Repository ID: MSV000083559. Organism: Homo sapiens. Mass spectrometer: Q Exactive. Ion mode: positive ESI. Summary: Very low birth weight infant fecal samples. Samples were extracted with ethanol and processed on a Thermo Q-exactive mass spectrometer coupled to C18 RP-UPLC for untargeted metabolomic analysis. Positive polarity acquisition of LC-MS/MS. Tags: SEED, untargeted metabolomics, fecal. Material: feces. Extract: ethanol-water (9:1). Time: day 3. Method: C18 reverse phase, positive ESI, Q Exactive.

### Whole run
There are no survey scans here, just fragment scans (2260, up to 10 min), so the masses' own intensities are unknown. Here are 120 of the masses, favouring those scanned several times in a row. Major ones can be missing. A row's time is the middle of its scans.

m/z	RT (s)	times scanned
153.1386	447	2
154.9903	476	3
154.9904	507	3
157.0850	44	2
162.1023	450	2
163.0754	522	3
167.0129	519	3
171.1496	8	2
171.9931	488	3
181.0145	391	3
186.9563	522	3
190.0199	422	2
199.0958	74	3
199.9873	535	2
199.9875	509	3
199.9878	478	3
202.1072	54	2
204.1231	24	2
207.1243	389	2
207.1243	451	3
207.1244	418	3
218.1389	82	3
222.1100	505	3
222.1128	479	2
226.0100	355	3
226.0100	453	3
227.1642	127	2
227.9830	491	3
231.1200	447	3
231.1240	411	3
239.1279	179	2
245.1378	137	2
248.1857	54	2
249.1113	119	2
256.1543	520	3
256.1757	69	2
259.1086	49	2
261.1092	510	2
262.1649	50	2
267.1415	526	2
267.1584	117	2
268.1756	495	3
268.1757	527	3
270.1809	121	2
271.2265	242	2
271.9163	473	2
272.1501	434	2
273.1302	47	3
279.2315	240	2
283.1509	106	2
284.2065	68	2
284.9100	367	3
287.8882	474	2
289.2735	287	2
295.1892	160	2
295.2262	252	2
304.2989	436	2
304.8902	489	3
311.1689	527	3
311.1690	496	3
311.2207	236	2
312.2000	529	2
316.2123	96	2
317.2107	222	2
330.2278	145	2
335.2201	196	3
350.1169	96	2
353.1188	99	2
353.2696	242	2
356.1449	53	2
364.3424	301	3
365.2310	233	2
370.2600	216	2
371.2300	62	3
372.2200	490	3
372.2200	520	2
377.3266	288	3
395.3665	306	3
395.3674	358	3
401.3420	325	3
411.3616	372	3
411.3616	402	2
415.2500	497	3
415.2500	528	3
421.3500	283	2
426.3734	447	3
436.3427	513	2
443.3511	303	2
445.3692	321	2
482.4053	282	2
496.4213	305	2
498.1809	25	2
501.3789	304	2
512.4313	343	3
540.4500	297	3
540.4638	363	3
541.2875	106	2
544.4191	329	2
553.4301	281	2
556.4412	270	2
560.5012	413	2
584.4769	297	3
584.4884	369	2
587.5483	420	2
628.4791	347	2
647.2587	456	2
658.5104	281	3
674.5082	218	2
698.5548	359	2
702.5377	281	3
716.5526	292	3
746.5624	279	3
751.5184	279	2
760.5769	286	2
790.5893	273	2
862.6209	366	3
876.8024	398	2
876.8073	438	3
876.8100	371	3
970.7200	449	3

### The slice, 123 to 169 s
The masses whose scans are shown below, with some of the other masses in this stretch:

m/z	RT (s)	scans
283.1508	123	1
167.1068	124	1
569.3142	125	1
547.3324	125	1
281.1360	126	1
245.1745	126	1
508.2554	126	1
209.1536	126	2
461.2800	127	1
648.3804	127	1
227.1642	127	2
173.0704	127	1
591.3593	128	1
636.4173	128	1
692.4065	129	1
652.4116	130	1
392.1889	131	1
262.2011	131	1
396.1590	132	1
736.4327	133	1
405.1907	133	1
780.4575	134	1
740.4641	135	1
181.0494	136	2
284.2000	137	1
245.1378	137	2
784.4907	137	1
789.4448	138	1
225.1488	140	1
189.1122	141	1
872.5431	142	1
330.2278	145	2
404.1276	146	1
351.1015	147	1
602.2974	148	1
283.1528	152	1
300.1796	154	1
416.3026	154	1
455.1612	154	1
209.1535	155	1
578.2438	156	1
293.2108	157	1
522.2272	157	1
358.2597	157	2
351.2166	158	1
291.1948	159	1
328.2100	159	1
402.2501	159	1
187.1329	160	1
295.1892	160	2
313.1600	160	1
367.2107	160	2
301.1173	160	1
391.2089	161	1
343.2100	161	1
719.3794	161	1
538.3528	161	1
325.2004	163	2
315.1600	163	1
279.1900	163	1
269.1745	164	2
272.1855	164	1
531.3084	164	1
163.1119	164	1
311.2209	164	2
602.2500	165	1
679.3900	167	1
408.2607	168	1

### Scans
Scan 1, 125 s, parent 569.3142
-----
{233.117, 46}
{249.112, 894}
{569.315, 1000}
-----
Likely dodecaethylene glycol, OCCOCCOCCOCCOCCOCCOCCOCCOCCOCCOCCOCCO (C24H50O13, [M+Na]+). Confidence 0.78. Class: Organooxygen compounds. Another ion of the same compound would help confirm this.
Fragment ions:
  m/z 233.117 C14H17O3+
  m/z 249.112 C14H17O4+
  m/z 569.315 C24H50NaO13+ (precursor)

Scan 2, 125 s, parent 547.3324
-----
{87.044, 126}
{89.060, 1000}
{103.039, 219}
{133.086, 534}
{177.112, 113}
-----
Elutes with scan 1, and the two masses fit one molecule, C24H50O13, as [M+Na]+ there and [M+H]+ here. Likely dodecaethylene glycol, OCCOCCOCCOCCOCCOCCOCCOCCOCCOCCOCCOCCO (C24H50O13, [M+H]+). Confidence 0.83.
Ranked candidates for C24H50O13 [M+H]+:
  dodecaethylene glycol, OCCOCCOCCOCCOCCOCCOCCOCCOCCOCCOCCOCCO 0.83
  none of these 0.17
Fragment ions:
  m/z 87.044 C4H7O2+
  m/z 89.060 C4H9O2+ (*CCOCCO)
  m/z 103.039 C4H7O3+
  m/z 133.086 C6H13O3+ (*CCOCCOCCO)
  m/z 177.112 C8H17O4+ (*CCOCCOCCOCCO)

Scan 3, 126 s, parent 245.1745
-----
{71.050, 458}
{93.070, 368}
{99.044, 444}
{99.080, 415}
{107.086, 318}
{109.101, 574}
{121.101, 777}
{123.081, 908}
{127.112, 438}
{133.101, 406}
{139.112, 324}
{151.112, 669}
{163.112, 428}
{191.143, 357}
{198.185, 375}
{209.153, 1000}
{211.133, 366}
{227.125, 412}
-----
C13H25O4+; most likely C13H24O4 as [M+H]+. No structure assigned. Confidence 0.92.
Fragment ions:
  m/z 71.050 C4H7O+
  m/z 93.070 C7H9+
  m/z 99.044 C5H7O2+
  m/z 99.080 C6H11O+
  m/z 107.086 C8H11+
  m/z 109.101 C8H13+
  m/z 121.101 C9H13+
  m/z 123.081 C8H11O+
  m/z 127.112 C8H15O+
  m/z 133.101 C10H13+
  m/z 139.112 C9H15O+
  m/z 151.112 C10H15O+
  m/z 163.112 C11H15O+
  m/z 191.143 C13H19O+ (3 H2O lost)
  m/z 209.153 C13H21O2+ (2 H2O lost)
  m/z 211.133 C12H19O3+

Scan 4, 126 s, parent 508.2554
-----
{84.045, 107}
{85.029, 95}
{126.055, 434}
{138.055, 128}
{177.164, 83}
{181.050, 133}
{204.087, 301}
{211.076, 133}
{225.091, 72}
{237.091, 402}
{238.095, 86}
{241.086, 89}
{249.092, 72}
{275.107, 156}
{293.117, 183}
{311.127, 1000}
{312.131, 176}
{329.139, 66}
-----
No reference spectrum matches. No confident formula. By mass alone: 85.029 C4H5O2+, 84.045 C4H6NO+.

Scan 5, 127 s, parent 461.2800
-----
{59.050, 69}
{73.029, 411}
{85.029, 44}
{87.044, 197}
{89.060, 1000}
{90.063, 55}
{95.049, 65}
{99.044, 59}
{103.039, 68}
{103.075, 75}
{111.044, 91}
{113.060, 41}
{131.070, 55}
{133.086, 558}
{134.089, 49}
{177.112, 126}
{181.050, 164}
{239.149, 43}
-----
Tentative composition C19H42NO11+. What was isolated is the M+1 isotope of that ion. Confidence 0.68.

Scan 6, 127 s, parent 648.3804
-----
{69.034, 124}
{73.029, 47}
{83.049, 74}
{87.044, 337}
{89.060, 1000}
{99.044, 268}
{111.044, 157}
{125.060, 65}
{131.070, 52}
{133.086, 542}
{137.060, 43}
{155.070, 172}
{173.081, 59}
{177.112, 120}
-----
C28H58NO15+; most likely C28H54O15 as [M+NH4]+. No structure assigned. Confidence 0.96.
Ranked candidates for C28H54O15 [M+NH4]+:
  OCCOCCOCCOCCOCCOCCOC1COC2C(OCCOCCOCCOCCOCCO)COC12 (in silico) 0.14
  none of these 0.86
Fragment ions:
  m/z 69.034 C4H5O+
  m/z 73.029 C3H5O2+
  m/z 83.049 C5H7O+
  m/z 87.044 C4H7O2+
  m/z 89.060 C4H9O2+
  m/z 99.044 C5H7O2+
  m/z 111.044 C6H7O2+
  m/z 125.060 C7H9O2+
  m/z 131.070 C6H11O3+
  m/z 133.086 C6H13O3+
  m/z 137.060 C8H9O2+
  m/z 155.070 C8H11O3+
  m/z 173.081 C8H13O4+
  m/z 177.112 C8H17O4+

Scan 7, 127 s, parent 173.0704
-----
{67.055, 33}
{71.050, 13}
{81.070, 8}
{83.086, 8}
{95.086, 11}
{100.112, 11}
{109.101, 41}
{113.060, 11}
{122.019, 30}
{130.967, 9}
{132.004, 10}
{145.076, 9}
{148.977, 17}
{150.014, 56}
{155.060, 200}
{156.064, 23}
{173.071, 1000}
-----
C10H9N2O+; most likely C10H8N2O as [M+H]+. No structure assigned. Confidence 0.78.
Fragment ions:
  m/z 145.076 C9H9N2+ (CO lost)
  m/z 155.060 C10H7N2+ (H2O lost)
  m/z 173.071 C10H9N2O+ (precursor)

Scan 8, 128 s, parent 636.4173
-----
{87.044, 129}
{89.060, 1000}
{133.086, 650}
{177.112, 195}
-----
C28H62NO14+; most likely C28H58O14 as [M+NH4]+. No structure assigned. Confidence 0.94.
Ranked candidates for C28H58O14 [M+NH4]+:
  CCOCCOCCOCCOCCOCCOCCOCCOCCOCCOCCOCCOCCOCCO 0.19
  OCCOCCOCCOCCOCCOCCOCCCCOCCOCCOCCOCCOCCOCCO (in silico) 0.13
  none of these 0.68
Fragment ions:
  m/z 87.044 C4H7O2+
  m/z 89.060 C4H9O2+
  m/z 133.086 C6H13O3+
  m/z 177.112 C8H17O4+

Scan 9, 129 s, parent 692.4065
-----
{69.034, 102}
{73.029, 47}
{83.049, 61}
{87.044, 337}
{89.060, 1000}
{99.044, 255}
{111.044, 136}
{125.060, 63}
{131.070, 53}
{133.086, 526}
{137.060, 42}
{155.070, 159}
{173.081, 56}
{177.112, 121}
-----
C30H62NO16+; most likely C30H58O16 as [M+NH4]+. No structure assigned. Confidence 0.98.
Fragment ions:
  m/z 69.034 C4H5O+
  m/z 73.029 C3H5O2+
  m/z 83.049 C5H7O+
  m/z 87.044 C4H7O2+
  m/z 89.060 C4H9O2+
  m/z 99.044 C5H7O2+
  m/z 111.044 C6H7O2+
  m/z 125.060 C7H9O2+
  m/z 131.070 C6H11O3+
  m/z 133.086 C6H13O3+
  m/z 137.060 C8H9O2+
  m/z 155.070 C8H11O3+
  m/z 173.081 C8H13O4+
  m/z 177.112 C8H17O4+

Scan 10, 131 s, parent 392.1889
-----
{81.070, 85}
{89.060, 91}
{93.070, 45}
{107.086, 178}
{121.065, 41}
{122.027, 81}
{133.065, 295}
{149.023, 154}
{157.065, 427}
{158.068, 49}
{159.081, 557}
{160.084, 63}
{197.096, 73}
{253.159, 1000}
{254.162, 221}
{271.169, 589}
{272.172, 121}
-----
Ion formula C21H30NO4S+; adduct and structure open. Confidence 0.96.
Fragment ions:
  m/z 81.070 C6H9+
  m/z 93.070 C7H9+
  m/z 107.086 C8H11+
  m/z 121.065 C8H9O+
  m/z 122.027 C3H8NO2S+
  m/z 133.065 C9H9O+
  m/z 149.023 C8H5O3+
  m/z 157.065 C11H9O+
  m/z 159.081 C11H11O+
  m/z 197.096 C14H13O+
  m/z 253.159 C18H21O+
  m/z 271.169 C18H23O2+

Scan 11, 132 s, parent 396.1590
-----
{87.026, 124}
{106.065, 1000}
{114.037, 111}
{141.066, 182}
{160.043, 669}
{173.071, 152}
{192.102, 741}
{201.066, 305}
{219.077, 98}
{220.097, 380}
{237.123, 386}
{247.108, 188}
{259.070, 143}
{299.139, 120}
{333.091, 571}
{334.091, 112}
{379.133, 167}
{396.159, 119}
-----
C18H26N3O5S+; most likely C18H25N3O5S as [M+H]+. No structure assigned. Confidence 0.96.
Ranked candidates for C18H25N3O5S [M+H]+:
  CCOC(=O)C(NC(=O)C(N)c1ccccc1)C1NC(C(=O)O)C(C)(C)S1 (in silico) 0.22
  none of these 0.78
Fragment ions:
  m/z 87.026 C4H7S+
  m/z 106.065 C7H8N+
  m/z 114.037 C5H8NS+
  m/z 141.066 C6H9N2O2+
  m/z 160.043 C6H10NO2S+
  m/z 173.071 C10H9N2O+
  m/z 192.102 C11H14NO2+
  m/z 201.066 C11H9N2O2+
  m/z 219.077 C11H11N2O3+
  m/z 220.097 C12H14NO3+
  m/z 237.123 C12H17N2O3+
  m/z 247.108 C13H15N2O3+
  m/z 299.139 C17H19N2O3+
  m/z 333.091 C16H17N2O4S+
  m/z 379.133 C18H23N2O5S+ (NH3 lost)
  m/z 396.159 C18H26N3O5S+ (precursor)

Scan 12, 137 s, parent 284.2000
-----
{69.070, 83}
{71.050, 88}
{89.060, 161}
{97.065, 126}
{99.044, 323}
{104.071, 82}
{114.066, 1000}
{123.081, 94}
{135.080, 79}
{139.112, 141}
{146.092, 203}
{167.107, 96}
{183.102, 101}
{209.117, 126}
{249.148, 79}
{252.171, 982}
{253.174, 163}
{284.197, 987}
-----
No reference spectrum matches. No confident formula. By mass alone: 71.050 C4H7O+, 69.070 C5H9+.

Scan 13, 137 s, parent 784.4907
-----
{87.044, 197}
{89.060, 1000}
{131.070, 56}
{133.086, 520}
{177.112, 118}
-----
Likely HO-PEG17-OH, OCCOCCOCCOCCOCCOCCOCCOCCOCCOCCOCCOCCOCCOCCOCCOCCOCCO (C34H70O18, [M+NH4]+). Confidence 0.87.
Ranked candidates for C34H70O18 [M+NH4]+:
  HO-PEG17-OH, OCCOCCOCCOCCOCCOCCOCCOCCOCCOCCOCCOCCOCCOCCOCCOCCOCCO 0.87
  none of these 0.13
Fragment ions:
  m/z 87.044 C4H7O2+
  m/z 89.060 C4H9O2+ (*CCOCCO)
  m/z 131.070 C6H11O3+
  m/z 133.086 C6H13O3+ (*CCOCCOCCO)
  m/z 177.112 C8H17O4+ (*CCOCCOCCOCCO)

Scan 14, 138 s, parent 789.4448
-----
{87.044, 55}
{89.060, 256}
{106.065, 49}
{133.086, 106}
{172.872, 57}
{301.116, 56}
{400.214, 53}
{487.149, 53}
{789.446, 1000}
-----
Elutes with scan 13, and together they fit one molecule, C34H70O18, as [M+NH4]+ there and [M+Na]+ here. Likely HO-PEG17-OH, OCCOCCOCCOCCOCCOCCOCCOCCOCCOCCOCCOCCOCCOCCOCCOCCOCCO (C34H70O18, [M+Na]+). Another ion of the same compound would help confirm this. Confidence 0.75.
Fragment ions:
  m/z 87.044 C4H7O2+
  m/z 89.060 C4H9O2+ (*CCOCCO)
  m/z 133.086 C6H13O3+ (*CCOCCOCCO)
  m/z 487.149 C14H31O18+
  m/z 789.446 C34H70NaO18+ (precursor)

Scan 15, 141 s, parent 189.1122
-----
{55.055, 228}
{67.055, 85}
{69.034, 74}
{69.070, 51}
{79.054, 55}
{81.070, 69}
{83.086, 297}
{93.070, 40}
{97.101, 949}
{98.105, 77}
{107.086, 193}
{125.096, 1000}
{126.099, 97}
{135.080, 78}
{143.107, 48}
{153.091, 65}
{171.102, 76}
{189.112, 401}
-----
C9H16O4, seen as [M+H]+. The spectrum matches Azelaic acid, O=C(O)CCCCCCCC(=O)O (MSI level 2).
Fragment ions:
  m/z 55.055 C4H7+
  m/z 67.055 C5H7+
  m/z 69.034 C4H5O+
  m/z 69.070 C5H9+
  m/z 79.054 C6H7+
  m/z 81.070 C6H9+
  m/z 83.086 C6H11+
  m/z 93.070 C7H9+
  m/z 97.101 C7H13+ (C2H4O4 lost)
  m/z 107.086 C8H11+
  m/z 125.096 C8H13O+ (CH2O2 + H2O lost)
  m/z 135.080 C9H11O+ (3 H2O lost)
  m/z 143.107 C8H15O2+ (CH2O2 lost)
  m/z 153.091 C9H13O2+ (2 H2O lost)
  m/z 171.102 C9H15O3+ (H2O lost)
  m/z 189.112 C9H17O4+ (precursor)

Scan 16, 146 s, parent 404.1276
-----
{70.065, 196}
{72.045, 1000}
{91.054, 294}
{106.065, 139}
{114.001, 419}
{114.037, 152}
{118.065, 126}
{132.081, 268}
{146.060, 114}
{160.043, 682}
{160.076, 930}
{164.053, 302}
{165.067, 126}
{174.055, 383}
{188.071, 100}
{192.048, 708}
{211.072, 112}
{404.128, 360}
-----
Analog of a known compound (CC(NC(C(=O)NC1C(=O)N2C1SC(C)(C)C2C(=O)O)c1ccccc1)C(=O)O); mass difference -18.0106, -H2O. 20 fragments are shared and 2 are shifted. That gives C19H22N3O5S+. Most simply water lost: an anhydro form, or an in-source dehydration ion of the same compound, position undetermined. The link is tentative.
Fragment ions:
  m/z 70.065 C4H8N+
  m/z 72.045 C3H6NO+
  m/z 106.065 C7H8N+
  m/z 114.001 C4H4NOS+
  m/z 114.037 C5H8NS+
  m/z 118.065 C8H8N+
  m/z 132.081 C9H10N+
  m/z 146.060 C9H8NO+
  m/z 160.043 C6H10NO2S+
  m/z 160.076 C10H10NO+
  m/z 164.053 C9H10NS+
  m/z 165.067 C8H9N2O2+
  m/z 174.055 C10H8NO2+
  m/z 192.048 C10H10NOS+
  m/z 211.072 C9H11N2O4+
  m/z 404.128 C19H22N3O5S+ (precursor)

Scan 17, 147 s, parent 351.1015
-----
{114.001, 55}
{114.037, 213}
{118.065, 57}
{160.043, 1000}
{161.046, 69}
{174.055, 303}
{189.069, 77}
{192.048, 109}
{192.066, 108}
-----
C16H19N2O5S+; most likely C16H18N2O5S as [M+H]+. No structure assigned. Confidence 0.99.
Ranked candidates for C16H18N2O5S [M+H]+:
  CC1(C)SC2C(NC(=O)C(O)c3ccccc3)C(=O)N2C1C(=O)O 0.45
  CC1CSC2C(NC(=O)C(O)c3ccccc3)C(=O)N2C1C(=O)O 0.05
  none of these 0.50
Fragment ions:
  m/z 114.001 C4H4NOS+
  m/z 114.037 C5H8NS+
  m/z 118.065 C8H8N+
  m/z 160.043 C6H10NO2S+
  m/z 174.055 C10H8NO2+
  m/z 192.048 C10H10NOS+
  m/z 192.066 C10H10NO3+

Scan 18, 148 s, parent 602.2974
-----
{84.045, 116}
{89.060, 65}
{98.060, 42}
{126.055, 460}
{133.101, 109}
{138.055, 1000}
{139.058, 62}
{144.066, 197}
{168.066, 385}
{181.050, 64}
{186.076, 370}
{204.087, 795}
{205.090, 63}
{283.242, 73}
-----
Tentative composition C29H48NO10S+. Confidence 0.61.
Fragment ions:
  m/z 84.045 C4H6NO+
  m/z 89.060 C4H9O2+
  m/z 98.060 C5H8NO+
  m/z 126.055 C6H8NO2+
  m/z 133.101 C10H13+
  m/z 138.055 C7H8NO2+
  m/z 144.066 C6H10NO3+
  m/z 168.066 C8H10NO3+
  m/z 181.050 C9H9O4+
  m/z 186.076 C8H12NO4+
  m/z 204.087 C8H14NO5+
  m/z 283.242 C21H31+

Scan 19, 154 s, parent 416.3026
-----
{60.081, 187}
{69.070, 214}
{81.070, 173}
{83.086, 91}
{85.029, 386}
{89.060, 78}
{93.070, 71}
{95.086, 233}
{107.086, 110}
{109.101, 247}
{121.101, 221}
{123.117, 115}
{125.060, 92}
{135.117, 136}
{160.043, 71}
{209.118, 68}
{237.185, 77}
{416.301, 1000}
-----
Fragments are those of a acylcarnitine. Mass fits CAR 15:1;O2, C22H41NO6, as [M+H]+.
Fragment ions:
  m/z 60.081 C3H10N+
  m/z 69.070 C5H9+
  m/z 81.070 C6H9+
  m/z 83.086 C6H11+
  m/z 85.029 C4H5O2+
  m/z 93.070 C7H9+
  m/z 95.086 C7H11+
  m/z 107.086 C8H11+
  m/z 109.101 C8H13+
  m/z 121.101 C9H13+
  m/z 123.117 C9H15+
  m/z 125.060 C7H9O2+
  m/z 135.117 C10H15+
  m/z 209.118 C12H17O3+
  m/z 237.185 C15H25O2+
  m/z 416.301 C22H42NO6+ (precursor)

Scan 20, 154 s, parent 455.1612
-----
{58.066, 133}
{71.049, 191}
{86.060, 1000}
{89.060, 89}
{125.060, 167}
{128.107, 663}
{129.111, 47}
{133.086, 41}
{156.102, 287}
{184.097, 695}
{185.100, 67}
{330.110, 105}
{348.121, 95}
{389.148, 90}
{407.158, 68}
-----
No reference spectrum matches. Ranked ion formulas (unconfirmed): C17H32N2O8PS+, score 0.09. By mass alone: 89.060 C4H9O2+, 86.060 C4H8NO+, 71.049 C4H7O+, 58.066 C3H8N+.

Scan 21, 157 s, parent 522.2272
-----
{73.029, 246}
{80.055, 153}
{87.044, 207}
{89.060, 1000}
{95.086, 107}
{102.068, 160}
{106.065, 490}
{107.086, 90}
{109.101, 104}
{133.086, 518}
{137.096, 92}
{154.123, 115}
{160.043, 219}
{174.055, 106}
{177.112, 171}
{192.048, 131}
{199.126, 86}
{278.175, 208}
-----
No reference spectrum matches. No confident formula. By mass alone: 109.101 C8H13+, 107.086 C8H11+, 106.065 C7H8N+, 95.086 C7H11+, 89.060 C4H9O2+, 87.044 C4H7O2+, 73.029 C3H5O2+.

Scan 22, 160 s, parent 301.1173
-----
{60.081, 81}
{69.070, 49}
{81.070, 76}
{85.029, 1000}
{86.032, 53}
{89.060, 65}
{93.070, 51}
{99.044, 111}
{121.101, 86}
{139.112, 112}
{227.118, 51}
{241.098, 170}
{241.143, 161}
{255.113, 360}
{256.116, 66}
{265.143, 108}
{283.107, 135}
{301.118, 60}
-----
C16H17N2O4+; most likely C16H16N2O4 as [M+H]+. No structure assigned. This scan alone may not settle the call. Confidence 0.82.
Fragment ions:
  m/z 60.081 C3H10N+
  m/z 69.070 C5H9+
  m/z 81.070 C6H9+
  m/z 85.029 C4H5O2+
  m/z 93.070 C7H9+
  m/z 99.044 C5H7O2+
  m/z 121.101 C9H13+
  m/z 227.118 C14H15N2O+ (C2H2O3 lost)
  m/z 241.098 C14H13N2O2+ (C2H4O2 lost)
  m/z 255.113 C15H15N2O2+ (CH2O2 lost)
  m/z 283.107 C16H15N2O3+ (H2O lost)
  m/z 301.118 C16H17N2O4+ (precursor)

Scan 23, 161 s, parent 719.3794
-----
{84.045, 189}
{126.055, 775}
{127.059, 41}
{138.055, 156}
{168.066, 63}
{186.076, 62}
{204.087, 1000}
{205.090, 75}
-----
Tentative composition C34H59N2O12S+. Confidence 0.50.
Fragment ions:
  m/z 84.045 C4H6NO+
  m/z 126.055 C6H8NO2+
  m/z 138.055 C7H8NO2+
  m/z 168.066 C8H10NO3+
  m/z 186.076 C8H12NO4+
  m/z 204.087 C8H14NO5+

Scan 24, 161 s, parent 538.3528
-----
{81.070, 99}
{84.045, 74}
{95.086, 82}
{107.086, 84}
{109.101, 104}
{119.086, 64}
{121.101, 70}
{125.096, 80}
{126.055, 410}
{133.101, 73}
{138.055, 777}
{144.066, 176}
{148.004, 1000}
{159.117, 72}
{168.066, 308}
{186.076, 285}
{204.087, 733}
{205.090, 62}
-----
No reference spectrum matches. Ranked ion formulas (unconfirmed): C33H48NO5+, score 0.47. By mass alone: 159.117 C12H15+, 144.066 C6H10NO3+, 133.101 C10H13+, 121.101 C9H13+, 119.086 C9H11+, 109.101 C8H13+, 107.086 C8H11+, 95.086 C7H11+, 84.045 C4H6NO+, 81.070 C6H9+.

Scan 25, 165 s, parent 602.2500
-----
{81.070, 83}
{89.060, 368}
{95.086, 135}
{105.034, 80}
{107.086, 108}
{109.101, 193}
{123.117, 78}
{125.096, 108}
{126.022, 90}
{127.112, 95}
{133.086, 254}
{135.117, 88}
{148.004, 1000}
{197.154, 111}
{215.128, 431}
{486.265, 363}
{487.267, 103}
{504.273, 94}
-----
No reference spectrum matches. No confident formula. By mass alone: 135.117 C10H15+, 127.112 C8H15O+, 123.117 C9H15+, 109.101 C8H13+, 107.086 C8H11+, 95.086 C7H11+, 89.060 C4H9O2+, 81.070 C6H9+.

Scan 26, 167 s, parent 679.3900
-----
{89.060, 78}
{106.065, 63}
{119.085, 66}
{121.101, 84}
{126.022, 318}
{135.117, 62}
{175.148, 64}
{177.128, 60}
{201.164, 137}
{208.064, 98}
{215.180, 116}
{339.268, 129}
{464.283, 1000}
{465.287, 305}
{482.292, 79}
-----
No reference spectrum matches. No confident formula. By mass alone: 135.117 C10H15+, 121.101 C9H13+, 119.085 C9H11+, 106.065 C7H8N+, 89.060 C4H9O2+.

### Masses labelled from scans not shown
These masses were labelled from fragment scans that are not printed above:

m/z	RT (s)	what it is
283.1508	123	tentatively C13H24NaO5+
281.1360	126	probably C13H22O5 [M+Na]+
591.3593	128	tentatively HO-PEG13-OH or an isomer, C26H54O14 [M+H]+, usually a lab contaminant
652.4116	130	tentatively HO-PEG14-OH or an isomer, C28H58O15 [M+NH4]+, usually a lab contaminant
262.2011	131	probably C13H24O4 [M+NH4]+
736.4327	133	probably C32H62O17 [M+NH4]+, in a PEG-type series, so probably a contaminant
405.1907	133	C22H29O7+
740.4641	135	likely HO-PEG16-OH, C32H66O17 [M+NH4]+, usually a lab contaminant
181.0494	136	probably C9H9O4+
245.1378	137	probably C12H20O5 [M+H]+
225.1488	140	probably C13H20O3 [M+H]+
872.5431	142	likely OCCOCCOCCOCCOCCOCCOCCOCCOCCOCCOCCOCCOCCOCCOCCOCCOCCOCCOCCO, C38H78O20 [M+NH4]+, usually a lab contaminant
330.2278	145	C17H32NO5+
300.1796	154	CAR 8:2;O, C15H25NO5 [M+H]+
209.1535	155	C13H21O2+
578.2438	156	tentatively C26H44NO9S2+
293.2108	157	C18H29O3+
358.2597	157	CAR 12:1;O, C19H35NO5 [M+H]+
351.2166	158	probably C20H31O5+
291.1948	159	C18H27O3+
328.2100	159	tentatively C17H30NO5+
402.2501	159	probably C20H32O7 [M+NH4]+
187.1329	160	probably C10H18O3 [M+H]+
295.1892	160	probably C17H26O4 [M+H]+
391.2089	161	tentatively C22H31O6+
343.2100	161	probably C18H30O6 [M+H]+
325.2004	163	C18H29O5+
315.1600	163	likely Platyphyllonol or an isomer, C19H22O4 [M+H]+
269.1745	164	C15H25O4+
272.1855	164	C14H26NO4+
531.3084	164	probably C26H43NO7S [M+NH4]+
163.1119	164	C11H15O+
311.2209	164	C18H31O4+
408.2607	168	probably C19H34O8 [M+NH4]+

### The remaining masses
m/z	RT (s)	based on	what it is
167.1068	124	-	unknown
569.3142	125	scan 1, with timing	probably [M+Na]+ of the molecule that gives 547.3324 (likely dodecaethylene glycol), usually a lab contaminant
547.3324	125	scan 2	likely dodecaethylene glycol, C24H50O13 [M+H]+, usually a lab contaminant
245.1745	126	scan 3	probably C13H24O4 [M+H]+
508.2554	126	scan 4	unknown
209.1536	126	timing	probably [M+H-2H2O]+ of the molecule that gives 245.1745 (C13H24O4)
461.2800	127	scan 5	perhaps an isotope peak of C19H42NO11+
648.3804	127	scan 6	probably C28H54O15 [M+NH4]+, in a PEG-type series, so probably a contaminant
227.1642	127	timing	probably [M+H-H2O]+ of the molecule that gives 245.1745 (C13H24O4)
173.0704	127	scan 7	probably C10H8N2O [M+H]+
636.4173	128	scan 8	probably C28H58O14 [M+NH4]+, in a PEG-type series, so probably a contaminant
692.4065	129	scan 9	probably C30H58O16 [M+NH4]+, in a PEG-type series, so probably a contaminant
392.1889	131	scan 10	C21H30NO4S+
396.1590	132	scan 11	probably C18H25N3O5S [M+H]+
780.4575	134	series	probably an ethoxylated polymer, one of a series with steps of C2H4O
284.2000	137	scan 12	unknown
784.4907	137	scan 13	likely HO-PEG17-OH, C34H70O18 [M+NH4]+, usually a lab contaminant
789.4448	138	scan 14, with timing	probably [M+Na]+ of the molecule that gives 784.4907 (likely HO-PEG17-OH), usually a lab contaminant
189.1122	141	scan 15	putatively Azelaic acid, C9H16O4 [M+H]+
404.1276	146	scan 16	C19H22N3O5S+
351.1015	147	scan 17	probably C16H18N2O5S [M+H]+
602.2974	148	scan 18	tentatively C29H48NO10S+
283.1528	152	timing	probably [M+H-NH3]+ of the molecule that gives 300.1796 (CAR 8:2;O)
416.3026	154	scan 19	CAR 15:1;O2, C22H41NO6 [M+H]+
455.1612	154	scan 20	unknown
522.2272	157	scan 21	unknown
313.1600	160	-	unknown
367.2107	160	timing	probably [M+H-H2O]+ of the molecule that gives 402.2501 (C20H32O7)
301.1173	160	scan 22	probably C16H16N2O4 [M+H]+
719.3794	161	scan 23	tentatively C34H59N2O12S+
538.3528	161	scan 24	unknown
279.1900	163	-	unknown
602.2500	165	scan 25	unknown
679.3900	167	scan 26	unknown

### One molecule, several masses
- At 125 s, 2 masses probably come from one molecule, likely dodecaethylene glycol (C24H50O13), usually a lab contaminant: 547.3324 [M+H]+ and 569.3142 [M+Na]+.
- At 126 s, 3 masses probably come from one molecule, C13H24O4: 245.1745 [M+H]+, 227.1642 [M+H-H2O]+ and 209.1536 [M+H-2H2O]+.
- At 137 s, 2 masses probably come from one molecule, likely HO-PEG17-OH (C34H70O18), usually a lab contaminant: 784.4907 [M+NH4]+ and 789.4448 [M+Na]+.
- At 154 s, 2 masses probably come from one molecule, CAR 8:2;O (C15H25NO5): 300.1796 [M+H]+ and 283.1528 [M+H-NH3]+.
- At 159 s, 2 masses probably come from one molecule, C20H32O7: 402.2501 [M+NH4]+ and 367.2107 [M+H-H2O]+.